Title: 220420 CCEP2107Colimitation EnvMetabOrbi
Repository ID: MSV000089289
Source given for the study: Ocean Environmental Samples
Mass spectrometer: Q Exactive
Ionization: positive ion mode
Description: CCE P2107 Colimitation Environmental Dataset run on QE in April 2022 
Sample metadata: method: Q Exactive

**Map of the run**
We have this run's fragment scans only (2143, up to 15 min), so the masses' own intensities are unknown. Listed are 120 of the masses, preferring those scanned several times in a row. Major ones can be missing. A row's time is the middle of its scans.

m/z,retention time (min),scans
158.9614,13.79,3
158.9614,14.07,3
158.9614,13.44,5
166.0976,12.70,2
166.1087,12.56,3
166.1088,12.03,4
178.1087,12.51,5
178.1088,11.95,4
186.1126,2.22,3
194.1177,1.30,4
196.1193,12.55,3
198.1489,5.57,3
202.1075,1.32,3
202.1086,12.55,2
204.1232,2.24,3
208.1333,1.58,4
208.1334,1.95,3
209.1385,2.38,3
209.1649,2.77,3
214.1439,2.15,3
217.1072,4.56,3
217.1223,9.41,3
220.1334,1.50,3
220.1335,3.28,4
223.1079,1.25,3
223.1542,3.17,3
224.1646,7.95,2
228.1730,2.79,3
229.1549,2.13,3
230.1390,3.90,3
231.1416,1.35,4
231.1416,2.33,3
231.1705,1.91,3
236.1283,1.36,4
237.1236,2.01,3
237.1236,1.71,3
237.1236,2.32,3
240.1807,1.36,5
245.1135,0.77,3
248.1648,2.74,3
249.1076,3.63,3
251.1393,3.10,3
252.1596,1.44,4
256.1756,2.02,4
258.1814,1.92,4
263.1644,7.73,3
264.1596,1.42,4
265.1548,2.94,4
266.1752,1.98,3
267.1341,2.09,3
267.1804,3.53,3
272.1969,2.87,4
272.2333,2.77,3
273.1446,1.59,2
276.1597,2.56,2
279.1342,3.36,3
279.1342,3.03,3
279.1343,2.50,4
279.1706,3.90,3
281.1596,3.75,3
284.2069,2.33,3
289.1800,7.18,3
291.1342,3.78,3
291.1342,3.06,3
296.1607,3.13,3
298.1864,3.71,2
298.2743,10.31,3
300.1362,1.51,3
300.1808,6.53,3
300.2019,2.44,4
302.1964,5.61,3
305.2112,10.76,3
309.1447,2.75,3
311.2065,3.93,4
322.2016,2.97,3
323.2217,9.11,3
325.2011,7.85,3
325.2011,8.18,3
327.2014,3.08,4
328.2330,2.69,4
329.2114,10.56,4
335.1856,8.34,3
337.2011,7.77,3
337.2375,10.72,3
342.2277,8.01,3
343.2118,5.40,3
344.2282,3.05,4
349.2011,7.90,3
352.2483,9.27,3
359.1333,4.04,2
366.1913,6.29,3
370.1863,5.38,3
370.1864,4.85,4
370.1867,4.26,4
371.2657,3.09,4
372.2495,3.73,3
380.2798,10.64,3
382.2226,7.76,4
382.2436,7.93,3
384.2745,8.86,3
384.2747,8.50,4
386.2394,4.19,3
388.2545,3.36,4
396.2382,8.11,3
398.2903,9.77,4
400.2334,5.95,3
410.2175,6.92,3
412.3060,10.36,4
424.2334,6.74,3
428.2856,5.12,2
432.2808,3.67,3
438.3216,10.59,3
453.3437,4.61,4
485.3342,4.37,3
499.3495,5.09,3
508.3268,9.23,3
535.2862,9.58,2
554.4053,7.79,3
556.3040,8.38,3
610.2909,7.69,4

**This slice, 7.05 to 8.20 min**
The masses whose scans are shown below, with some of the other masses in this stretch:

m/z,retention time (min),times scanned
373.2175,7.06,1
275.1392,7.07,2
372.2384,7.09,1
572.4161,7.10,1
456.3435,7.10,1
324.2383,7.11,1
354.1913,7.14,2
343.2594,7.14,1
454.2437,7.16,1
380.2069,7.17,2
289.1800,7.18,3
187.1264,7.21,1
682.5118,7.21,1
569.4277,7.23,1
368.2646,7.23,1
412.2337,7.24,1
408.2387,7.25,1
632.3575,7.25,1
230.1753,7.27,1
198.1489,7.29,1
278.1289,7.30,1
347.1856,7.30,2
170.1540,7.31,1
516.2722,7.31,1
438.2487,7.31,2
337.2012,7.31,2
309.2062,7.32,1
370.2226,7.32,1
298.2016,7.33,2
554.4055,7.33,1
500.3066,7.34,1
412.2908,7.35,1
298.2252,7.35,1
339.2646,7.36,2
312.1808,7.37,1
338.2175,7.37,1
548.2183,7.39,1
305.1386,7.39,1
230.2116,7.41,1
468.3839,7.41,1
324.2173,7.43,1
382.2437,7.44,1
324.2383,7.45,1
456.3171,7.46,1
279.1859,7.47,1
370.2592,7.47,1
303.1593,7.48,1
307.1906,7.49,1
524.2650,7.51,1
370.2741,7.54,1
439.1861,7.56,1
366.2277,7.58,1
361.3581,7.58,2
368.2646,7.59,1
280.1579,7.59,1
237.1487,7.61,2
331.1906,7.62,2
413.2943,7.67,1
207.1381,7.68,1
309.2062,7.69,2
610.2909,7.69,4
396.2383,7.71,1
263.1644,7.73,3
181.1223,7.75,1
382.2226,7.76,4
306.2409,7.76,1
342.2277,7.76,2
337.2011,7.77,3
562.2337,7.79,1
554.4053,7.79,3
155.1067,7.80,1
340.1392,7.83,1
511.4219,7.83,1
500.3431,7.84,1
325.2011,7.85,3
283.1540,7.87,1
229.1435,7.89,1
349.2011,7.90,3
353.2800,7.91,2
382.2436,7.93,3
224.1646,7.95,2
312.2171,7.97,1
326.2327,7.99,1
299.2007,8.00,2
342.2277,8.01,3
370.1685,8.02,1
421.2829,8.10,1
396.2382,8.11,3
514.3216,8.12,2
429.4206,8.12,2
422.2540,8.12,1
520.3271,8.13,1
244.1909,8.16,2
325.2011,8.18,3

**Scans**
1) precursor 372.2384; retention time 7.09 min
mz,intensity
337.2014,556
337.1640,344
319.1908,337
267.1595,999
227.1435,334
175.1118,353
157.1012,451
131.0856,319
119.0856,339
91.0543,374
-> Ion C19H34NO6+, likely [M+NH4]+ of C19H30O6; structure open.
Peak formulas, by exact mass: m/z 337.2014 C19H29O5+ (loss of H2O + NH3); m/z 319.1908 C19H27O4+ (loss of 2 H2O + NH3); m/z 267.1595 C15H23O4+ (loss of C4H11NO2); m/z 227.1435 C16H19O+; m/z 175.1118 C12H15O+; m/z 157.1012 C12H13+; m/z 131.0856 C10H11+; m/z 119.0856 C9H11+; m/z 91.0543 C7H7+

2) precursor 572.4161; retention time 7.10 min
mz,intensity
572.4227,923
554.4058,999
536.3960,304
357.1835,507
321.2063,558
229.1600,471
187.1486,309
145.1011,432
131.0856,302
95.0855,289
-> Precursor loses H2O to 554.4058, 2 H2O to 536.3960. Low-mass fragments fit 131.0856 C10H11+, 95.0855 C7H11+. No confident formula. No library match.

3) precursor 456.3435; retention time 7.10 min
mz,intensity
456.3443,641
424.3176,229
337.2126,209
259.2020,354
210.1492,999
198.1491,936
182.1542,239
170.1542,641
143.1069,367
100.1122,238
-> Ion C24H46N3O5+, likely [M+H]+ of C24H45N3O5; structure open.
Peak formulas, by exact mass: m/z 456.3443 precursor; m/z 424.3176 C23H42N3O4+ (loss of CH4O); m/z 259.2020 C13H27N2O3+ (loss of C11H19NO2); m/z 210.1492 C12H20NO2+; m/z 198.1491 C11H20NO2+; m/z 182.1542 C11H20NO+; m/z 170.1542 C10H20NO+; m/z 143.1069 C8H15O2+; m/z 100.1122 C6H14N+

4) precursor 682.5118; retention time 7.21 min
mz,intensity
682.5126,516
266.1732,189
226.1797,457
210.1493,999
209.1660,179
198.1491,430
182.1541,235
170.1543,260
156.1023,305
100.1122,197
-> Ion C36H68N5O7+, likely [M+H]+ of C36H67N5O7; structure open.
Peak formulas, by exact mass: m/z 682.5126 precursor; m/z 226.1797 C13H24NO2+; m/z 210.1493 C12H20NO2+; m/z 209.1660 C12H21N2O+; m/z 198.1491 C11H20NO2+; m/z 182.1541 C11H20NO+; m/z 170.1543 C10H20NO+; m/z 156.1023 C8H14NO2+; m/z 100.1122 C6H14N+

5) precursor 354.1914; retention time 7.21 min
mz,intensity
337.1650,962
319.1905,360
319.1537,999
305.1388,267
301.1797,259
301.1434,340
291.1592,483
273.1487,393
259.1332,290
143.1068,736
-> Ion C18H28NO6+, likely [M+NH4]+ of C18H24O6; structure open.
Peak formulas, by exact mass: m/z 337.1650 C18H25O6+ (loss of NH3); m/z 319.1537 C18H23O5+ (loss of H2O + NH3); m/z 305.1388 C17H21O5+; m/z 301.1434 C18H21O4+ (loss of 2 H2O + NH3); m/z 291.1592 C17H23O4+ (loss of CH5NO2); m/z 273.1487 C17H21O3+; m/z 259.1332 C16H19O3+; m/z 143.1068 C8H15O2+

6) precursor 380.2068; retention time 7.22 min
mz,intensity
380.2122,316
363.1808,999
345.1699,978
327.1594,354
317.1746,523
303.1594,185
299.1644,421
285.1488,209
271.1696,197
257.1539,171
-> Ion C20H30NO6+, likely [M+NH4]+ of C20H26O6; structure open.
Peak formulas, by exact mass: m/z 363.1808 C20H27O6+ (loss of NH3); m/z 345.1699 C20H25O5+ (loss of H2O + NH3); m/z 327.1594 C20H23O4+ (loss of 2 H2O + NH3); m/z 317.1746 C19H25O4+ (loss of CH5NO2); m/z 303.1594 C18H23O4+ (loss of C2H7NO2); m/z 299.1644 C19H23O3+; m/z 285.1488 C18H21O3+; m/z 271.1696 C18H23O2+ (loss of C2H7NO4); m/z 257.1539 C17H21O2+ (loss of C3H9NO4)

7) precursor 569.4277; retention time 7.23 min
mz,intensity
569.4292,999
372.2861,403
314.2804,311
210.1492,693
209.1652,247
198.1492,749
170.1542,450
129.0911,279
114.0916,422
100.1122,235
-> Ion C30H57N4O6+, likely [M+H]+ of C30H56N4O6; structure open. Likely class: Fatty Acyls.
Peak formulas, by exact mass: m/z 569.4292 precursor; m/z 372.2861 C19H38N3O4+ (loss of C11H19NO2); m/z 314.2804 C17H36N3O2+; m/z 210.1492 C12H20NO2+; m/z 209.1652 C12H21N2O+; m/z 198.1492 C11H20NO2+; m/z 170.1542 C10H20NO+; m/z 129.0911 C7H13O2+; m/z 114.0916 C6H12NO+; m/z 100.1122 C6H14N+

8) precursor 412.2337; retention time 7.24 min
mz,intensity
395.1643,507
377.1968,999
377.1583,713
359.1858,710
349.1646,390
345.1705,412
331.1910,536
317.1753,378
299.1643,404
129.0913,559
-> Ion C21H34NO7+, likely [M+NH4]+ of C21H30O7; structure open.
Peak formulas, by exact mass: m/z 377.1968 C21H29O6+ (loss of H2O + NH3); m/z 359.1858 C21H27O5+ (loss of 2 H2O + NH3); m/z 349.1646 C19H25O6+; m/z 345.1705 C20H25O5+; m/z 331.1910 C20H27O4+; m/z 317.1753 C19H25O4+; m/z 299.1643 C19H23O3+; m/z 129.0913 C7H13O2+

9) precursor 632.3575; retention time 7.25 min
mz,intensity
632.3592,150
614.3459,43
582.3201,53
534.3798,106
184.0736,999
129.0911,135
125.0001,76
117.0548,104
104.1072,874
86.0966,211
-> Precursor loses H3PO4 to 534.3798. Low-mass fragments fit 129.0911 C7H13O2+, 117.0548 C5H9O3+, 104.1072 C5H14NO+, 86.0966 C5H12N+. Commonly read as 104.1072 (choline), though other structures fit. Tentative formulas, best first: C31H55NO10P+ 0.38. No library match.

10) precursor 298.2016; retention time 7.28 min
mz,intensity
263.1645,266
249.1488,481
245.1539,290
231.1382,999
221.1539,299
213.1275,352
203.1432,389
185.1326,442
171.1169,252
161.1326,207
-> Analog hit: Isolactarorufin | CC1(C)CC2C(C1)C(C)(O)C13CC1(COC3=O)C2O | [M+NH4]+ | delta +14.0157 | +CH2. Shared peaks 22, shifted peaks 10. Likely C16H24O4, observed as [M+NH4]+. The link is tentative.
Peak formulas, by exact mass: m/z 263.1645 C16H23O3+ (loss of H2O + NH3); m/z 249.1488 C15H21O3+; m/z 245.1539 C16H21O2+ (loss of 2 H2O + NH3); m/z 231.1382 C15H19O2+; m/z 221.1539 C14H21O2+ (loss of C2H7NO2); m/z 213.1275 C15H17O+; m/z 203.1432 C14H19O+; m/z 185.1326 C14H17+; m/z 171.1169 C13H15+; m/z 161.1326 C12H17+ (loss of C4H11NO4)

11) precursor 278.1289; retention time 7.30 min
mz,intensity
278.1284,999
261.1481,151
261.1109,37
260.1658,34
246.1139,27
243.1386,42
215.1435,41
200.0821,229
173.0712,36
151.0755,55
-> [M+H]+ of C17H15N3O; probably Coelenteramine, Nc1ncc(-c2ccc(O)cc2)nc1Cc1ccccc1 or a near isomer.

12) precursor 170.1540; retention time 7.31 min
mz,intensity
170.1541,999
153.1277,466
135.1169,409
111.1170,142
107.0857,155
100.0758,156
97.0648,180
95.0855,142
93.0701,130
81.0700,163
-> Ion formula C10H20NO+; adduct and structure open.
Peak formulas, by exact mass: m/z 170.1541 precursor; m/z 153.1277 C10H17O+ (loss of NH3); m/z 135.1169 C10H15+ (loss of H2O + NH3); m/z 111.1170 C8H15+ (loss of C2H5NO); m/z 107.0857 C8H11+; m/z 100.0758 C5H10NO+ (loss of C5H10); m/z 97.0648 C6H9O+ (loss of C4H11N); m/z 95.0855 C7H11+ (loss of C3H9NO); m/z 93.0701 C7H9+; m/z 81.0700 C6H9+ (loss of C4H11NO)

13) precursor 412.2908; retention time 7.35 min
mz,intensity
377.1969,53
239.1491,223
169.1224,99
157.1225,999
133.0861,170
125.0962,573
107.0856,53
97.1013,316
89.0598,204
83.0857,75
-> Ion C19H42NO8+, likely [M+NH4]+ of C19H38O8; structure open. Likely class: Fatty Acyls.
Peak formulas, by exact mass: m/z 239.1491 C10H23O6+ (loss of C9H19NO2); m/z 169.1224 C10H17O2+; m/z 157.1225 C9H17O2+; m/z 125.0962 C8H13O+; m/z 107.0856 C8H11+; m/z 97.1013 C7H13+; m/z 89.0598 C4H9O2+; m/z 83.0857 C6H11+

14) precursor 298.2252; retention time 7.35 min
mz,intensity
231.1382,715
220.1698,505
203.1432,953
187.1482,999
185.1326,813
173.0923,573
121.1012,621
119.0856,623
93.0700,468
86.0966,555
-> Low-mass fragments fit 119.0856 C9H11+, 93.0700 C7H9+, 86.0966 C5H12N+. Commonly read as 86.0966 (leucine or isoleucine immonium), though other structures fit. No confident formula. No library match.

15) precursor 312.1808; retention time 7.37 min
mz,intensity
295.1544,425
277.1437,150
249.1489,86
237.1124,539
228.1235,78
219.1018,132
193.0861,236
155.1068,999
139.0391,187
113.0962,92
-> Ion C16H26NO5+, likely [M+NH4]+ of C16H22O5; structure open.
Peak formulas, by exact mass: m/z 295.1544 C16H23O5+ (loss of NH3); m/z 277.1437 C16H21O4+ (loss of H2O + NH3); m/z 249.1489 C15H21O3+ (loss of CH5NO2); m/z 237.1124 C13H17O4+ (loss of C3H9NO); m/z 228.1235 C11H18NO4+ (loss of C5H8O); m/z 219.1018 C13H15O3+; m/z 193.0861 C11H13O3+ (loss of C5H13NO2); m/z 155.1068 C9H15O2+ (loss of C7H11NO3); m/z 139.0391 C7H7O3+ (loss of C9H19NO2); m/z 113.0962 C7H13O+ (loss of C9H13NO4)

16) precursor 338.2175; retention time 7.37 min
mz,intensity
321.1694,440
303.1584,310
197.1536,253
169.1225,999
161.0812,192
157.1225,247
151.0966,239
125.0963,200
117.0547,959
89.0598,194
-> Ion C15H32NO7+, likely [M+NH4]+ of C15H28O7; structure open.
Peak formulas, by exact mass: m/z 197.1536 C12H21O2+; m/z 169.1225 C10H17O2+; m/z 161.0812 C7H13O4+ (loss of C8H19NO3); m/z 157.1225 C9H17O2+ (loss of C6H15NO5); m/z 151.0966 C6H15O4+ (loss of C9H17NO3); m/z 125.0963 C8H13O+; m/z 117.0547 C5H9O3+; m/z 89.0598 C4H9O2+

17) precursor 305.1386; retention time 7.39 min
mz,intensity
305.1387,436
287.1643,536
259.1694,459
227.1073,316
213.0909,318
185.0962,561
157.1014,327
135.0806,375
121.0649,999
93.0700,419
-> Ion formula C17H21O5+; adduct and structure open.
Peak formulas, by exact mass: m/z 305.1387 precursor; m/z 227.1073 C15H15O2+ (loss of C2H6O3); m/z 213.0909 C14H13O2+ (loss of C3H8O3); m/z 185.0962 C13H13O+ (loss of C4H8O4); m/z 157.1014 C12H13+ (loss of C5H8O5); m/z 135.0806 C9H11O+ (loss of C8H10O4); m/z 121.0649 C8H9O+ (loss of C9H12O4); m/z 93.0700 C7H9+

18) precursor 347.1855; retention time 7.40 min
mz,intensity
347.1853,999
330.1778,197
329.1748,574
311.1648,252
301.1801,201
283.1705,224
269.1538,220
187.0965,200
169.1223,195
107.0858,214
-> Ion formula C20H27O5+; adduct and structure open.
Peak formulas, by exact mass: m/z 347.1853 precursor; m/z 329.1748 C20H25O4+ (loss of H2O); m/z 311.1648 C20H23O3+ (loss of 2 H2O); m/z 301.1801 C19H25O3+ (loss of CH2O2); m/z 283.1705 C19H23O2+ (loss of CH2O2 + H2O); m/z 269.1538 C18H21O2+ (loss of C2H6O3); m/z 187.0965 C9H15O4+ (loss of C11H12O); m/z 169.1223 C10H17O2+ (loss of C10H10O3); m/z 107.0858 C8H11+

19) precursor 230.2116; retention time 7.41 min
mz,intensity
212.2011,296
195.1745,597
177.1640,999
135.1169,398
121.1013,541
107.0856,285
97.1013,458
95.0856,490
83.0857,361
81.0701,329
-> Ion formula C13H28NO2+; adduct and structure open. Likely class: Fatty Acyls.
Peak formulas, by exact mass: m/z 212.2011 C13H26NO+ (loss of H2O); m/z 195.1745 C13H23O+ (loss of H2O + NH3); m/z 177.1640 C13H21+ (loss of 2 H2O + NH3); m/z 135.1169 C10H15+; m/z 107.0856 C8H11+; m/z 97.1013 C7H13+ (loss of C6H15NO2); m/z 95.0856 C7H11+; m/z 83.0857 C6H11+ (loss of C7H17NO2); m/z 81.0701 C6H9+

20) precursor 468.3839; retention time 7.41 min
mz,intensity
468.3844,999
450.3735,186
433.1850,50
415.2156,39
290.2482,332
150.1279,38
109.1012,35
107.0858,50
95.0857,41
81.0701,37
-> Ion formula probably C31H50NO2+.
Peak formulas, by exact mass: m/z 468.3844 precursor; m/z 450.3735 C31H48NO+ (loss of H2O); m/z 290.2482 C19H32NO+ (loss of C12H18O); m/z 150.1279 C10H16N+; m/z 109.1012 C8H13+; m/z 107.0858 C8H11+; m/z 95.0857 C7H11+; m/z 81.0701 C6H9+

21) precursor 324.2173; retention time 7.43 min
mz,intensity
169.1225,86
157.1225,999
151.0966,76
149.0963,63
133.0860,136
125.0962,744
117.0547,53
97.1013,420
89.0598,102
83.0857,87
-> Ion formula C18H30NO4+; adduct and structure open.
Peak formulas, by exact mass: m/z 169.1225 C10H17O2+ (loss of C8H13NO2); m/z 157.1225 C9H17O2+ (loss of C9H13NO2); m/z 151.0966 C6H15O4+ (loss of C12H15N); m/z 149.0963 C10H13O+ (loss of C8H17NO3); m/z 125.0962 C8H13O+ (loss of C10H17NO3); m/z 117.0547 C5H9O3+; m/z 97.1013 C7H13+; m/z 83.0857 C6H11+

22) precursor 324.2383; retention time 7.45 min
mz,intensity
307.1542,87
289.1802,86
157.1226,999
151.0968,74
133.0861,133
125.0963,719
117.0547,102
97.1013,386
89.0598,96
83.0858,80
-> Ion C15H34NO6+, likely [M+NH4]+ of C15H30O6; structure open.
Peak formulas, by exact mass: m/z 157.1226 C9H17O2+; m/z 151.0968 C6H15O4+ (loss of C9H19NO2); m/z 125.0963 C8H13O+; m/z 117.0547 C5H9O3+; m/z 97.1013 C7H13+; m/z 89.0598 C4H9O2+; m/z 83.0858 C6H11+

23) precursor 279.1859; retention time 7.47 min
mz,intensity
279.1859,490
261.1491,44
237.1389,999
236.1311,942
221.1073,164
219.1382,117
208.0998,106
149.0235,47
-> Ion C19H23N2+, likely [M+H]+ of C19H22N2; structure open.
Peak formulas, by exact mass: m/z 279.1859 precursor; m/z 237.1389 C16H17N2+ (loss of C3H6); m/z 236.1311 C16H16N2+•; m/z 221.1073 C15H13N2+ (loss of C4H10); m/z 208.0998 C14H12N2+•
Chance of each structure for C19H22N2 [M+H]+: CCN(c1ccc(-c2cc3ccccc3[nH]2)cc1)C(C)C (in silico): 10%; not listed: 90%

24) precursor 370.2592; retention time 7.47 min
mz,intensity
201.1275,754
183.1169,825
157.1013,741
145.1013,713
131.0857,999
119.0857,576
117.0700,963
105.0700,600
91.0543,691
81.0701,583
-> Ion C20H36NO5+, likely [M+NH4]+ of C20H32O5; structure open.
Peak formulas, by exact mass: m/z 201.1275 C14H17O+; m/z 183.1169 C14H15+; m/z 157.1013 C12H13+; m/z 131.0857 C10H11+; m/z 119.0857 C9H11+; m/z 117.0700 C9H9+; m/z 105.0700 C8H9+; m/z 91.0543 C7H7+; m/z 81.0701 C6H9+

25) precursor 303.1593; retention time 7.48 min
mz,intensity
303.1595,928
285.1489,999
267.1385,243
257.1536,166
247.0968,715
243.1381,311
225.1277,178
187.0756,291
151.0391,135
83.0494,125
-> Ion formula C18H23O4+; adduct and structure open.
Peak formulas, by exact mass: m/z 303.1595 precursor; m/z 285.1489 C18H21O3+ (loss of H2O); m/z 267.1385 C18H19O2+ (loss of 2 H2O); m/z 257.1536 C17H21O2+ (loss of CH2O2); m/z 247.0968 C14H15O4+ (loss of C4H8); m/z 243.1381 C16H19O2+ (loss of C2H4O2); m/z 225.1277 C16H17O+ (loss of C2H6O3); m/z 187.0756 C12H11O2+ (loss of C6H12O2); m/z 151.0391 C8H7O3+ (loss of C10H16O); m/z 83.0494 C5H7O+

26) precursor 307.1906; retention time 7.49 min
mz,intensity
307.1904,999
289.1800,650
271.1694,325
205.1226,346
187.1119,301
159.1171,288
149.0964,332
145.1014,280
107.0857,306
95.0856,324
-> Ion formula C18H27O4+; adduct and structure open.
Peak formulas, by exact mass: m/z 307.1904 precursor; m/z 289.1800 C18H25O3+ (loss of H2O); m/z 271.1694 C18H23O2+ (loss of 2 H2O); m/z 205.1226 C13H17O2+ (loss of C5H10O2); m/z 187.1119 C13H15O+ (loss of C5H12O3); m/z 159.1171 C12H15+ (loss of C6H12O4); m/z 149.0964 C10H13O+ (loss of C8H14O3); m/z 107.0857 C8H11+; m/z 95.0856 C7H11+

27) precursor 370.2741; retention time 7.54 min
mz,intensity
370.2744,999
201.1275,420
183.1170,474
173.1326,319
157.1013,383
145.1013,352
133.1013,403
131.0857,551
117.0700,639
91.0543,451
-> Ion formula probably C24H36NO2+.
Peak formulas, by exact mass: m/z 370.2744 precursor; m/z 201.1275 C14H17O+ (loss of C10H19NO); m/z 183.1170 C14H15+ (loss of C10H21NO2); m/z 173.1326 C13H17+ (loss of C11H19NO2); m/z 157.1013 C12H13+; m/z 131.0857 C10H11+; m/z 117.0700 C9H9+; m/z 91.0543 C7H7+

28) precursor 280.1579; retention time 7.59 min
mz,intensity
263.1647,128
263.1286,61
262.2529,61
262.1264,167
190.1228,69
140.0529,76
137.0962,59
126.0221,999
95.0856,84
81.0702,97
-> [M+H]+ of C12H25NO4S. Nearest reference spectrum Tau-C10:0, CCCCCCCCCC(=O)NCCS(=O)(=O)O; the fit is partial, so an isomer is as likely.
Peak formulas, by exact mass: m/z 126.0221 C2H8NO3S+ (loss of C10H18O); m/z 95.0856 C7H11+; m/z 81.0702 C6H9+

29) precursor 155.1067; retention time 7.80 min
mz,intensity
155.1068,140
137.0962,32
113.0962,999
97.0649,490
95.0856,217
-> Ion formula C9H15O2+; adduct and structure open.
Peak formulas, by exact mass: m/z 155.1068 precursor; m/z 113.0962 C7H13O+ (loss of C2H2O); m/z 97.0649 C6H9O+ (loss of C3H6O); m/z 95.0856 C7H11+ (loss of C2H4O2)

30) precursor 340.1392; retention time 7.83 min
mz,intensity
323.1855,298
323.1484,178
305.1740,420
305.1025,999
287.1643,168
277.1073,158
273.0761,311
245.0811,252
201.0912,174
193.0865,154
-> Ion C16H22NO7+, likely [M+NH4]+ of C16H18O7; structure open.
Peak formulas, by exact mass: m/z 305.1025 C16H17O6+ (loss of H2O + NH3); m/z 277.1073 C15H17O5+ (loss of CH5NO2); m/z 273.0761 C15H13O5+; m/z 245.0811 C14H13O4+; m/z 201.0912 C13H13O2+ (loss of C3H9NO5); m/z 193.0865 C11H13O3+ (loss of C5H9NO4)

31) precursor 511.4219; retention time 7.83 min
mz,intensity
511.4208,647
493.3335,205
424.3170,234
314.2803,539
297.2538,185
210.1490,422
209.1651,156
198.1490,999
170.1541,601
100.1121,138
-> Ion C28H55N4O4+, likely [M+H]+ of C28H54N4O4; structure open.
Peak formulas, by exact mass: m/z 511.4208 precursor; m/z 424.3170 C23H42N3O4+ (loss of C5H13N); m/z 314.2803 C17H36N3O2+ (loss of C11H19NO2); m/z 297.2538 C17H33N2O2+; m/z 210.1490 C12H20NO2+; m/z 209.1651 C12H21N2O+; m/z 198.1490 C11H20NO2+; m/z 170.1541 C10H20NO+; m/z 100.1121 C6H14N+
Chance of each structure for C28H54N4O4 [M+H]+: CCCCCNC(=O)CCCCC(=O)NCCCCCCNC(=O)CCCCC(=O)NCCCCC (in silico): 17%; not listed: 83%

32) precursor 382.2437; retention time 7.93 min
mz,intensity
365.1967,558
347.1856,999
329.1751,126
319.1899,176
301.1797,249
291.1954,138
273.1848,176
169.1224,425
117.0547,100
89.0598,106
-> Ion formula C17H36NO8+; adduct and structure open. This scan alone may not settle the call. Some main peaks are unassigned, so the spectrum may be mixed.

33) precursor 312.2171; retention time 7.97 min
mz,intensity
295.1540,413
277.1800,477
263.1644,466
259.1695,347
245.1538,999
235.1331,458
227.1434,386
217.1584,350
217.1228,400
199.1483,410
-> Ion C17H30NO4+, likely [M+NH4]+ of C17H26O4; structure open.
Peak formulas, by exact mass: m/z 277.1800 C17H25O3+ (loss of H2O + NH3); m/z 263.1644 C16H23O3+; m/z 259.1695 C17H23O2+ (loss of 2 H2O + NH3); m/z 245.1538 C16H21O2+; m/z 235.1331 C14H19O3+; m/z 227.1434 C16H19O+; m/z 217.1584 C15H21O+; m/z 217.1228 C14H17O2+; m/z 199.1483 C15H19+

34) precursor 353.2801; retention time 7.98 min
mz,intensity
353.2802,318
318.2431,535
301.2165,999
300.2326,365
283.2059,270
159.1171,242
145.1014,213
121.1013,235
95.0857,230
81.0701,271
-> Precursor loses H2O + NH3 to 318.2431. Tentative formulas, best first: C20H37N2O3+ 0.89. The first would be C20H36N2O3 as [M+H]+. Under C20H37N2O3+: fragment formulas: 318.2431 C20H32NO2+, 300.2326 C20H30NO+, 159.1171 C12H15+, 95.0857 C7H11+, 81.0701 C6H9+. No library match. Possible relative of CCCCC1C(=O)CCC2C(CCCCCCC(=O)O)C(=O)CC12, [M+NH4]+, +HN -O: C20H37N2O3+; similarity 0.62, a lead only.

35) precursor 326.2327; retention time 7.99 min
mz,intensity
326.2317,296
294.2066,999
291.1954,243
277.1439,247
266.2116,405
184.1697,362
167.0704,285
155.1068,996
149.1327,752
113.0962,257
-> Ion formula C18H32NO4+; adduct and structure open.
Peak formulas, by exact mass: m/z 326.2317 precursor; m/z 294.2066 C17H28NO3+ (loss of CH4O); m/z 291.1954 C18H27O3+ (loss of H2O + NH3); m/z 266.2116 C16H28NO2+ (loss of C2H4O2); m/z 184.1697 C11H22NO+ (loss of C7H10O3); m/z 167.0704 C9H11O3+ (loss of C9H21NO); m/z 155.1068 C9H15O2+ (loss of C9H17NO2); m/z 149.1327 C11H17+ (loss of C7H15NO4); m/z 113.0962 C7H13O+

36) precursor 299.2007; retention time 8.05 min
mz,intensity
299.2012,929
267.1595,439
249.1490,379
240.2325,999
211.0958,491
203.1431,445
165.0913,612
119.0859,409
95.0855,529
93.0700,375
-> Ion formula C20H27O2+; adduct and structure open.
Peak formulas, by exact mass: m/z 299.2012 precursor; m/z 203.1431 C14H19O+ (loss of C6H8O); m/z 165.0913 C10H13O2+ (loss of C10H14); m/z 119.0859 C9H11+ (loss of C11H16O2); m/z 95.0855 C7H11+; m/z 93.0700 C7H9+

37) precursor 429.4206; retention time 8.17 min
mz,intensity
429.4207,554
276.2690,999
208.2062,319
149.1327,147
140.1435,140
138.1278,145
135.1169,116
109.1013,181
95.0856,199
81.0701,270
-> Tentatively CC(C)=CCNCCCCN(CC=C(C)C)CC1C(C)=CCC2C(C)(C)CCCC12C or a related isomer (C29H52N2, [M+H]+).
Peak formulas, by exact mass: m/z 429.4207 precursor; m/z 276.2690 C19H34N+ (loss of C10H19N); m/z 208.2062 C14H26N+; m/z 149.1327 C11H17+; m/z 140.1435 C9H18N+; m/z 138.1278 C9H16N+; m/z 135.1169 C10H15+; m/z 109.1013 C8H13+; m/z 95.0856 C7H11+; m/z 81.0701 C6H9+
Chance of each structure for C29H52N2 [M+H]+: CC(C)=CCNCCCCN(CC=C(C)C)CC1C(C)=CCC2C(C)(C)CCCC12C: 19%; CC(C)=CCCC(C)=CCCC(C)=CCNCCCCNCC=C(C)CCC=C(C)C (in silico): 10%; not listed: 71%

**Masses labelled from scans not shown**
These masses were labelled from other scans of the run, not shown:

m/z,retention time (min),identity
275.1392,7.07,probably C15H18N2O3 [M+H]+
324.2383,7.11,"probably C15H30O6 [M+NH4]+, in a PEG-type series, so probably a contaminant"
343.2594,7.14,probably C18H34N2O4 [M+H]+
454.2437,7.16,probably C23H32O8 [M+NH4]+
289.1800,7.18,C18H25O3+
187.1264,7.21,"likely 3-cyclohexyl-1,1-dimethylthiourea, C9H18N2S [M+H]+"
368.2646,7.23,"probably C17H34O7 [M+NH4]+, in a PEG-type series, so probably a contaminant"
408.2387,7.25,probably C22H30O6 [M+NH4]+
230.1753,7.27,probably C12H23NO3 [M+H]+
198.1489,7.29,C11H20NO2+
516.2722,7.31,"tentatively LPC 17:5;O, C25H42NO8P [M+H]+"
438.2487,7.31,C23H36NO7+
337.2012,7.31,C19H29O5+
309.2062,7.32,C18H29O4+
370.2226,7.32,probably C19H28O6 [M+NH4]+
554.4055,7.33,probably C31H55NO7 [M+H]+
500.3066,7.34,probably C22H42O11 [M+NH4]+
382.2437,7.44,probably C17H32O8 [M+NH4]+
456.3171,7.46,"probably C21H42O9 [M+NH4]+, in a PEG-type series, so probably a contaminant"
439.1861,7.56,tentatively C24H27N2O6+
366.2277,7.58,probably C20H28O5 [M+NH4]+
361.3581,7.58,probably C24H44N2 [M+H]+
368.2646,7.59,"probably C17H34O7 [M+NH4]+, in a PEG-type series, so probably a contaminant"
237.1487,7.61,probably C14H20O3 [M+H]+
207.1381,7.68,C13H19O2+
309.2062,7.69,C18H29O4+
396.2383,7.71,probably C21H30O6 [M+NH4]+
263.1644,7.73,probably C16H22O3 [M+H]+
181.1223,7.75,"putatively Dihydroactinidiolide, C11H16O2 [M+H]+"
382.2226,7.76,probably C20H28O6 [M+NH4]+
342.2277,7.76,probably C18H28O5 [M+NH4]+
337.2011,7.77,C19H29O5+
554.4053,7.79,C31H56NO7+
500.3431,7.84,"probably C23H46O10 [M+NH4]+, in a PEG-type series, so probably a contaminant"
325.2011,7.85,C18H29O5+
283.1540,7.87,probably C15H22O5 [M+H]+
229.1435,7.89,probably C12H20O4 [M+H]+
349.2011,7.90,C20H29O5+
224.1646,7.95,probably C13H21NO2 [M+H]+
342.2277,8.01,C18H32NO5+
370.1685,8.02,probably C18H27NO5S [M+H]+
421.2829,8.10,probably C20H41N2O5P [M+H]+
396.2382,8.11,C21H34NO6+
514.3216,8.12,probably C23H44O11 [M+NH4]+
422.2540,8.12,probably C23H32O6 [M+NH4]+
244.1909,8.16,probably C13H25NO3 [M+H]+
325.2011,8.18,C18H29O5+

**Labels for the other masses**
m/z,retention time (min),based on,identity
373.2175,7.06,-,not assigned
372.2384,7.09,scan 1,probably C19H30O6 [M+NH4]+
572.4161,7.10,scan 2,not assigned
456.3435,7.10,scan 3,probably C24H45N3O5 [M+H]+
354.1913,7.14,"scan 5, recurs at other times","probably C18H24O6 [M+NH4]+ (perhaps background, or a peak's tail)"
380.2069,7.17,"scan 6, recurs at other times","probably C20H26O6 [M+NH4]+ (perhaps background, or a peak's tail)"
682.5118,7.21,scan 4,probably C36H67N5O7 [M+H]+
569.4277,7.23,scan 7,probably C30H56N4O6 [M+H]+
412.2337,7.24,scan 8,probably C21H30O7 [M+NH4]+
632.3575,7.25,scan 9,not assigned
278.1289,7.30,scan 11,"likely Coelenteramine or an isomer, C17H15N3O [M+H]+"
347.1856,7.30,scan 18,C20H27O5+
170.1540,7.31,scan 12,C10H20NO+
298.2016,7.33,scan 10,probably C16H24O4 [M+NH4]+
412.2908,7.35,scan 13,"probably C19H38O8 [M+NH4]+, in a PEG-type series, so probably a contaminant"
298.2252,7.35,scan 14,not assigned
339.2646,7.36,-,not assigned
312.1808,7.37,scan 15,probably C16H22O5 [M+NH4]+
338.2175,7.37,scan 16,probably C15H28O7 [M+NH4]+
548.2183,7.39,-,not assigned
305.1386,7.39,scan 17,C17H21O5+
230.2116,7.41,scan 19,C13H28NO2+
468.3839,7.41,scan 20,tentatively C31H50NO2+
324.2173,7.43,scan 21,C18H30NO4+
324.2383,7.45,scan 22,"probably C15H30O6 [M+NH4]+, in a PEG-type series, so probably a contaminant"
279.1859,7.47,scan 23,probably C19H22N2 [M+H]+
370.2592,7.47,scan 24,probably C20H32O5 [M+NH4]+
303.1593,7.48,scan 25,C18H23O4+
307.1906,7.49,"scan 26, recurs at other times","C18H27O4+ (perhaps background, or a peak's tail)"
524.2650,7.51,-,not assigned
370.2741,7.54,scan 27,tentatively C24H36NO2+
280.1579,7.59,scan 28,"tentatively Tau-C10:0 or an isomer, C12H25NO4S [M+H]+"
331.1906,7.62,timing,probably [M+H-H2O]+ of the molecule that gives 366.2277 (C20H28O5)
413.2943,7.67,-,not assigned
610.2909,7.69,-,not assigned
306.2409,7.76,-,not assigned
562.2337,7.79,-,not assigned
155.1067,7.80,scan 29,C9H15O2+
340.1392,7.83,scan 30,probably C16H18O7 [M+NH4]+
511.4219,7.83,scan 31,probably C28H54N4O4 [M+H]+
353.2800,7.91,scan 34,not assigned
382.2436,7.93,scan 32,probably C17H36NO8+ (the spectrum may be mixed)
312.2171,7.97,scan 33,probably C17H26O4 [M+NH4]+
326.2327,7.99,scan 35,C18H32NO4+
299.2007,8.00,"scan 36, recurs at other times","C20H27O2+ (perhaps background, or a peak's tail)"
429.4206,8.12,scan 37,"tentatively CC(C)=CCNCCCCN(CC=C(C)C)CC1C(C)=CCC2C(C)(C)CCCC12C or an isomer, C29H52N2 [M+H]+"
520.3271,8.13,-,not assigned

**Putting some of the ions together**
- At 7.58 min, 2 masses probably come from one molecule, C20H28O5: 366.2277 [M+NH4]+ and 331.1906 [M+H-H2O]+.